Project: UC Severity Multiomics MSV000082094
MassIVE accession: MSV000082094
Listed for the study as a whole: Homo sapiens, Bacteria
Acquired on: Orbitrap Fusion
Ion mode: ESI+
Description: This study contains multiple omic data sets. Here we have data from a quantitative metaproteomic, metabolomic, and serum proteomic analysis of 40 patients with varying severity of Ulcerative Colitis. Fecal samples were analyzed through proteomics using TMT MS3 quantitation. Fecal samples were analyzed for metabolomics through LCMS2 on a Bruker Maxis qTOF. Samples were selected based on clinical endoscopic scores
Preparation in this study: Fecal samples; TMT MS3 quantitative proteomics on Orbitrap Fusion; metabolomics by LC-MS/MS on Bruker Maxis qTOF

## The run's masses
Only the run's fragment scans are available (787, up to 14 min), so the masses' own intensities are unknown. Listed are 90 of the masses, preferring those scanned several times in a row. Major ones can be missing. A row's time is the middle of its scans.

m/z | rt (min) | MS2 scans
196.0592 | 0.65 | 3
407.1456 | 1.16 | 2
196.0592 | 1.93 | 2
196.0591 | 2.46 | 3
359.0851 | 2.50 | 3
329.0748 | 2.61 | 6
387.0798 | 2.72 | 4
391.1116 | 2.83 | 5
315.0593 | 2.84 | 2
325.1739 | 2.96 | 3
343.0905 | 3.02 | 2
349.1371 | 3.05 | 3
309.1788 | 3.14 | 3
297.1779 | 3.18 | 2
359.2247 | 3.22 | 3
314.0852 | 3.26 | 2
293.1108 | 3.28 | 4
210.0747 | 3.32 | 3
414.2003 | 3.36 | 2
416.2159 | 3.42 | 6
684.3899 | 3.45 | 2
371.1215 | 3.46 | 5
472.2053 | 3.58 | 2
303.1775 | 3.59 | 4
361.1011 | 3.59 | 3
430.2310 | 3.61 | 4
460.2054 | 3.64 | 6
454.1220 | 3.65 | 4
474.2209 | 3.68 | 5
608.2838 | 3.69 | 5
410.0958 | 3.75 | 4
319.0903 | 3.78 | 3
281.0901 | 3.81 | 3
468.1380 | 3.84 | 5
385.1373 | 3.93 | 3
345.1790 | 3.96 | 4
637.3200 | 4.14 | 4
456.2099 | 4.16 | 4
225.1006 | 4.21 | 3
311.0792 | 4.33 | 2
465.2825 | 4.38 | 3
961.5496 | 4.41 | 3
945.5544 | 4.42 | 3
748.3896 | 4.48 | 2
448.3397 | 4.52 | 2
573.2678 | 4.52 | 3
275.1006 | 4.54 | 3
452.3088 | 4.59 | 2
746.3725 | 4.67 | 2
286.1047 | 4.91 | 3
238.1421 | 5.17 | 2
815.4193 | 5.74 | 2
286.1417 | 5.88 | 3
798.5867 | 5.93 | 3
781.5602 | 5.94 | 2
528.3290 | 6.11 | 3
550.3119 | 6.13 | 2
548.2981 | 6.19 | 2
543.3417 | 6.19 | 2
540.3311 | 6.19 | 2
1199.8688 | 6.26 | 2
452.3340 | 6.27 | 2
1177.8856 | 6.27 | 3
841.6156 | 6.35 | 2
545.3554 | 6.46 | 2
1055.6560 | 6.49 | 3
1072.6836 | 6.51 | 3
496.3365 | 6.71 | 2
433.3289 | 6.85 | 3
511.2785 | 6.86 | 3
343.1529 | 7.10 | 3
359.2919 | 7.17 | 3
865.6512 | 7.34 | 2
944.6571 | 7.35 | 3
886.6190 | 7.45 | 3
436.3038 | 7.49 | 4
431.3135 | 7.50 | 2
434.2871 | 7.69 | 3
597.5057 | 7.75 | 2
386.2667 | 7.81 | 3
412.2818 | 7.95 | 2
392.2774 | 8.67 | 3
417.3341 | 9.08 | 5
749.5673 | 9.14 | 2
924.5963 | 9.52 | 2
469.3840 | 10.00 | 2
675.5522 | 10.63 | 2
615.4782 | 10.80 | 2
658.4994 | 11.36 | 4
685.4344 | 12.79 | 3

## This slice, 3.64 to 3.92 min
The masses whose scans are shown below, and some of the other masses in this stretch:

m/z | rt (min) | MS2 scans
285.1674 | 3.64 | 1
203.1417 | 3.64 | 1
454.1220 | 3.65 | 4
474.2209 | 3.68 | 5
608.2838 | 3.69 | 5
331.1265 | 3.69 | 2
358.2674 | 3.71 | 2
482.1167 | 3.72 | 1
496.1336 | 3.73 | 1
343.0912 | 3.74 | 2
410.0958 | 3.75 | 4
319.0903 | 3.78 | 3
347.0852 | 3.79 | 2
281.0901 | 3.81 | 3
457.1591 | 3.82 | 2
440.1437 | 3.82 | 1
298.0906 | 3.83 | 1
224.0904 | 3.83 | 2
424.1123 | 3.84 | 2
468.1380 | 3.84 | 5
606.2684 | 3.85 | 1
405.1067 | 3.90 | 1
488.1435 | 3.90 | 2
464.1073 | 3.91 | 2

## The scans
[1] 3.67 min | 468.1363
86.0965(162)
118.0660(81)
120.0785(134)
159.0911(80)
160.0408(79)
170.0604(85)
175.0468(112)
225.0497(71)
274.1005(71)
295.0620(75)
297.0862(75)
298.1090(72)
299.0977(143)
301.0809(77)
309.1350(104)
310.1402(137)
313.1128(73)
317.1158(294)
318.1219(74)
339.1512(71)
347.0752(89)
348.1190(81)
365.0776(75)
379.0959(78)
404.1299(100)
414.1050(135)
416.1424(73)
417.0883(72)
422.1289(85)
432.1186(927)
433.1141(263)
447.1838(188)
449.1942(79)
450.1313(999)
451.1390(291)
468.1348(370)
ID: Low-mass fragments fit 159.0911 C10H11N2+, 86.0965 C5H12N+. Possible markers: 86.0965 (leucine or isoleucine immonium).

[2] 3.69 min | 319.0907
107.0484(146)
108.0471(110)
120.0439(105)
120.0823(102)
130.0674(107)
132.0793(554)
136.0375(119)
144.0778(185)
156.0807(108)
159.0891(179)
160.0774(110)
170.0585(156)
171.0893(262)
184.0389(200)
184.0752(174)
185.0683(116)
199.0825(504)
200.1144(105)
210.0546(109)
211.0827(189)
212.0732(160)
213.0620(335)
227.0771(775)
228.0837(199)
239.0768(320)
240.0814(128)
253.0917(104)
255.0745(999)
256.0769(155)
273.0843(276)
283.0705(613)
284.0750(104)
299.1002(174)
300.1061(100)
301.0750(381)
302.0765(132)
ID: Neutral losses: 2 H2O to 283.0705. Fragments: 283.0705 C15H11N2O4+, 210.0546 C13H8NO2+, 184.0752 C12H10NO+, 184.0389 C11H6NO2+, 156.0807 C11H10N+, 107.0484 C7H7O+. Best ion formula, uncertain: C15H15N2O6+.

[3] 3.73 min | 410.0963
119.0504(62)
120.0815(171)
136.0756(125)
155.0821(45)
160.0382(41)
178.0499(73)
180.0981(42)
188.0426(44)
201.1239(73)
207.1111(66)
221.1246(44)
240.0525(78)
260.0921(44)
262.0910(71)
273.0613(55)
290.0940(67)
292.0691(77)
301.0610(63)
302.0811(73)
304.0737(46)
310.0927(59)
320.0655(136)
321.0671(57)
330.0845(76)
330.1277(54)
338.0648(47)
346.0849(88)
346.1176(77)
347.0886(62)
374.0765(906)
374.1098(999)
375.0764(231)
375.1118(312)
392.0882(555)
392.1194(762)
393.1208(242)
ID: Neutral losses: H2O to 392.0882, 2 H2O to 374.0765. Composition C20H16N3O7+; not identified further. A better scan would help confirm this. Some main peaks are unassigned, so the spectrum may be mixed.

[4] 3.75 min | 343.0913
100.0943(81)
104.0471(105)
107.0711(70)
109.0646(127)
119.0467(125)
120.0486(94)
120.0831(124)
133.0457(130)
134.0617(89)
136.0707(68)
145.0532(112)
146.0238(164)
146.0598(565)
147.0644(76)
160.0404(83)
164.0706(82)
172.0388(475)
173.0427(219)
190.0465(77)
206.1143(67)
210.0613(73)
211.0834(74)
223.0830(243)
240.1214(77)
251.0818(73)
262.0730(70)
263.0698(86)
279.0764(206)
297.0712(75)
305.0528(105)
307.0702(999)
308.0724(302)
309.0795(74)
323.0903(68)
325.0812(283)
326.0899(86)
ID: Neutral losses: H2O to 325.0812, CH2O2 + H2O to 279.0764. Assigned product ions: 325.0812 C17H13N2O5+, 307.0702 C17H11N2O4+, 279.0764 C16H11N2O3+, 172.0388 C10H6NO2+, 146.0598 C9H8NO+, 109.0646 C7H9O+. Likely formula C17H14N2O6 ([M+H]+, ion C17H15N2O6+). Confidence 0.87.

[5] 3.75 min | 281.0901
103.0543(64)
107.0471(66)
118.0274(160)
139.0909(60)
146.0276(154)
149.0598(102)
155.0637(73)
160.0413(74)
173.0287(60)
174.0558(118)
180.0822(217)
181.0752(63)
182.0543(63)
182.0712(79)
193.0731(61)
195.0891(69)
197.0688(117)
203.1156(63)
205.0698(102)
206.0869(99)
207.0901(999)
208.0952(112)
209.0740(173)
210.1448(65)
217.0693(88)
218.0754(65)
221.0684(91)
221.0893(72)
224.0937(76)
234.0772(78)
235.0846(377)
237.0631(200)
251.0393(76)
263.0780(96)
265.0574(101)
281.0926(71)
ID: Neutral losses: C2H2O3 to 207.0901. Peaks explained: 207.0901 C14H11N2+, 181.0752 C12H9N2+, 149.0598 C9H9O2+, 118.0274 C7H4NO+, 103.0543 C8H7+. Likely formula C16H12N2O3 ([M+H]+, ion C16H13N2O3+).

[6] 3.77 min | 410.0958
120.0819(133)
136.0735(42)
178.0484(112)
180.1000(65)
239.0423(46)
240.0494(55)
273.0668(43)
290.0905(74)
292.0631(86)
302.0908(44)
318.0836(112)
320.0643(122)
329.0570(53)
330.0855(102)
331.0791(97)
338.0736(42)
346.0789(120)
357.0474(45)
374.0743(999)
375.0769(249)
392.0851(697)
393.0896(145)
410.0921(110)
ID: Fragments: 392.0851 C20H14N3O6+, 178.0484 C9H8NO3+. Likely formula C20H15N3O7 ([M+H]+, ion C20H16N3O7+).

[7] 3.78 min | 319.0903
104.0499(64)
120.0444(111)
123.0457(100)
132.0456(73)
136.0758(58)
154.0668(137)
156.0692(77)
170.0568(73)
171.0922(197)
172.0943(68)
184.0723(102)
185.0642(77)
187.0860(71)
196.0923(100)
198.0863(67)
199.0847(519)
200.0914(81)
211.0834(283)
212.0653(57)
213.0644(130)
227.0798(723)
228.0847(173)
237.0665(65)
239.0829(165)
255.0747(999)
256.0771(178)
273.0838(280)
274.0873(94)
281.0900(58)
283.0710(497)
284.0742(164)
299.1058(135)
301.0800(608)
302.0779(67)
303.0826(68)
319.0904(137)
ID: Neutral losses: H2O to 301.0800, 2 H2O to 283.0710, CH2O2 + H2O to 255.0747. Low-mass fragments fit 136.0758 C8H10NO+.

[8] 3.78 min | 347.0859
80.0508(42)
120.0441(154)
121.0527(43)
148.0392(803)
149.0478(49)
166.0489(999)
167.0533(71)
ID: Likely formula C16H14N2O7 ([M+H]+, ion C16H15N2O7+). Confidence 0.94.

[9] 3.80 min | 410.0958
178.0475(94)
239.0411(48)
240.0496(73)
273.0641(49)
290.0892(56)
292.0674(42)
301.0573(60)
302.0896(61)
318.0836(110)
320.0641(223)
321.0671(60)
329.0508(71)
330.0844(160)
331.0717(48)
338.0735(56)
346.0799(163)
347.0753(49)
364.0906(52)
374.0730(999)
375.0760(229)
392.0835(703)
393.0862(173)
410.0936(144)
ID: Fragments: 364.0906 C19H14N3O5+, 346.0799 C19H12N3O4+, 240.0496 C10H10NO6+. Likely formula C20H15N3O7 ([M+H]+, ion C20H16N3O7+).

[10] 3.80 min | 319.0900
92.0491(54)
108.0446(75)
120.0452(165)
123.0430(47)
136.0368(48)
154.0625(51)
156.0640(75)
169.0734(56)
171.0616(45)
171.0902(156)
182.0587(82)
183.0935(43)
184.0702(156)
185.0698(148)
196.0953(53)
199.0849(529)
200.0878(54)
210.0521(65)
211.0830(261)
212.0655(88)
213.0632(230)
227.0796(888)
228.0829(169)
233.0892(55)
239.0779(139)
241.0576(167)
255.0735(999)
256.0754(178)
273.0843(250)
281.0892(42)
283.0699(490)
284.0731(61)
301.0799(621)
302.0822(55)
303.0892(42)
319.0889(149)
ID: Assigned product ions: 301.0799 C15H13N2O5+, 283.0699 C15H11N2O4+. Likely formula C15H14N2O6 ([M+H]+, ion C15H15N2O6+). Confidence 0.94.

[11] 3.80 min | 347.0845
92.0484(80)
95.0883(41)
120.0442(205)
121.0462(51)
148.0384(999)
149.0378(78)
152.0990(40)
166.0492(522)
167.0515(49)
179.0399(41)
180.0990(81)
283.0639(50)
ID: Assigned product ions: 166.0492 C8H8NO3+, 148.0384 C8H6NO2+, 120.0442 C7H6NO+. Likely formula C16H14N2O7 ([M+H]+, ion C16H15N2O7+). Confidence 0.92.

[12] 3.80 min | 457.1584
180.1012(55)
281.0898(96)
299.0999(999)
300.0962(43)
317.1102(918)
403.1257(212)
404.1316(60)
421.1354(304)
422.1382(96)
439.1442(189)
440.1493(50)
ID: Best ion formula, uncertain: C23H25N2O8+. Confidence 0.66.

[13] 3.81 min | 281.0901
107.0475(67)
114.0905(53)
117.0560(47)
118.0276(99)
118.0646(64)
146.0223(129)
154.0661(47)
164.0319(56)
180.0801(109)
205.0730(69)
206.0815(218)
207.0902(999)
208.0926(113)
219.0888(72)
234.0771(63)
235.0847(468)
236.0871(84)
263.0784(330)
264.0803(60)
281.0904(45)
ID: Neutral losses: C2H2O3 to 207.0902. Likely formula C16H12N2O3 ([M+H]+, ion C16H13N2O3+). A better scan would help confirm this. Confidence 0.76.
Chance of each structure for C16H12N2O3 [M+H]+:
  O=C(O)c1ccc2n(c1=O)CCc1c-2[nH]c2ccccc12, p=7%
  2-hydroxy-5-(1H-indol-3-ylmethylideneamino)benzoic acid, O=C(O)c1cc(N=Cc2c[nH]c3ccccc23)ccc1O, p=5%
  O=C1c2cc(O)c(O)cc2N=CC2Cc3ccccc3N12, p=4%
  none of these, p=84%

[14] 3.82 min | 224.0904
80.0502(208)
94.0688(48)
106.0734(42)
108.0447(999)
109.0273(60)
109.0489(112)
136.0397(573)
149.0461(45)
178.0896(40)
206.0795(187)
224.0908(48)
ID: Assigned product ions: 136.0397 C7H6NO2+, 108.0447 C6H6NO+, 80.0502 C5H6N+. Likely formula C11H13NO4 ([M+H]+, ion C11H14NO4+). Confidence 0.96. Class: Benzene and substituted derivatives.
Chance of each structure for C11H13NO4 [M+H]+:
  5-(butanoylamino)-2-hydroxybenzoic acid, CCCC(=O)Nc1ccc(O)c(C(=O)O)c1, p=48%
  2-hydroxy-5-(2-methylpropanoylamino)benzoic acid, CC(C)C(=O)Nc1ccc(O)c(C(=O)O)c1, p=6%
  none of these, p=46%

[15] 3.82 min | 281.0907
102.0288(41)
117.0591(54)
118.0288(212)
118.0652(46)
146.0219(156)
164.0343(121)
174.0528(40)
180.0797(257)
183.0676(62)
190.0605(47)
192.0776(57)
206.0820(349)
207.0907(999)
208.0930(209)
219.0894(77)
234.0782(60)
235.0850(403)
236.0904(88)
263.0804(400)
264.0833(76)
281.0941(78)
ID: Assigned product ions: 263.0804 C16H11N2O2+, 235.0850 C15H11N2O+, 207.0907 C14H11N2+, 180.0797 C13H10N+, 164.0343 C8H6NO3+, 118.0288 C7H4NO+. Likely formula C16H12N2O3 ([M+H]+, ion C16H13N2O3+). Confidence 0.95.
Chance of each structure for C16H12N2O3 [M+H]+:
  2-hydroxy-5-(1H-indol-3-ylmethylideneamino)benzoic acid, O=C(O)c1cc(N=Cc2c[nH]c3ccccc23)ccc1O, p=28%
  O=C1C2Nc3ccccc3C2=Nc2ccccc2C1(O)O, p=5%
  none of these, p=67%

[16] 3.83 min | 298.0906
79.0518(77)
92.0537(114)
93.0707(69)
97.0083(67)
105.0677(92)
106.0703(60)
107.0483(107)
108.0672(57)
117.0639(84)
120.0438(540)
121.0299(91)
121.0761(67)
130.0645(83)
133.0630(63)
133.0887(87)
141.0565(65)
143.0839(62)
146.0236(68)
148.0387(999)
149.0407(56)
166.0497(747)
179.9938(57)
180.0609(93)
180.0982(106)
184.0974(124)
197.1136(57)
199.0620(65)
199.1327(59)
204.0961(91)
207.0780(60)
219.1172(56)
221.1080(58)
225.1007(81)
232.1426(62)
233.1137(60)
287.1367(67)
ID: Neutral losses: C5H8O4 to 166.0497. Assigned ions: 166.0497 C8H8NO3+, 148.0387 C8H6NO2+. Best ion formula, uncertain: C13H16NO7+. Confidence 0.84.

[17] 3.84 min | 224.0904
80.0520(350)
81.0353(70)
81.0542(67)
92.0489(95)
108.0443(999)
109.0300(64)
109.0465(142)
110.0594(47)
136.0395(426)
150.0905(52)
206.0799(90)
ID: Best ion formula, uncertain: C11H14NO4+. The call may need more than this one scan. Confidence 0.72.
Chance of each structure for C11H13NO4 [M+H]+:
  5-(butanoylamino)-2-hydroxybenzoic acid, CCCC(=O)Nc1ccc(O)c(C(=O)O)c1, p=30%
  2-hydroxy-5-(2-methylpropanoylamino)benzoic acid, CC(C)C(=O)Nc1ccc(O)c(C(=O)O)c1, p=4%
  none of these, p=66%

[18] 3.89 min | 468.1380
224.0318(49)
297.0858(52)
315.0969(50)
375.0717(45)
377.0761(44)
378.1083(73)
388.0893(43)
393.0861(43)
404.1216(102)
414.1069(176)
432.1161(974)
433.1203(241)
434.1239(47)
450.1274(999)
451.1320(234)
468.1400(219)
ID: Candidate ion formulas, none certain: C23H22N3O8+, score 0.28.

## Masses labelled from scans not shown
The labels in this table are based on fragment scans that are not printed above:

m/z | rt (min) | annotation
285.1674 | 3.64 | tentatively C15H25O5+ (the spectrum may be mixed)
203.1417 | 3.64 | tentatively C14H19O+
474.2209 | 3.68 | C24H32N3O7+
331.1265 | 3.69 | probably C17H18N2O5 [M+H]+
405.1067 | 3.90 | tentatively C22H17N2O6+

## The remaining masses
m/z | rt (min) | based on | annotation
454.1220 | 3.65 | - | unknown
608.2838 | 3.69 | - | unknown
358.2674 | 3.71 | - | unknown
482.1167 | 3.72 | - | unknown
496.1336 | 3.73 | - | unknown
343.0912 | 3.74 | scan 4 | probably C17H14N2O6 [M+H]+
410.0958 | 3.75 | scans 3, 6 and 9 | probably C20H15N3O7 [M+H]+
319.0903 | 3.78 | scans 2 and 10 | probably C15H14N2O6 [M+H]+
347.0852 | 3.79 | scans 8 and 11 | probably C16H14N2O7 [M+H]+
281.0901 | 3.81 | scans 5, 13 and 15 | probably C16H12N2O3 [M+H]+
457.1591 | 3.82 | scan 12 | tentatively C23H25N2O8+
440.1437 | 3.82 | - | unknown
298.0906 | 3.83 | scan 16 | tentatively C13H16NO7+
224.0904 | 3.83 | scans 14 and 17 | probably C11H13NO4 [M+H]+
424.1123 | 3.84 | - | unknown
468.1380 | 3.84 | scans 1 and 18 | unknown
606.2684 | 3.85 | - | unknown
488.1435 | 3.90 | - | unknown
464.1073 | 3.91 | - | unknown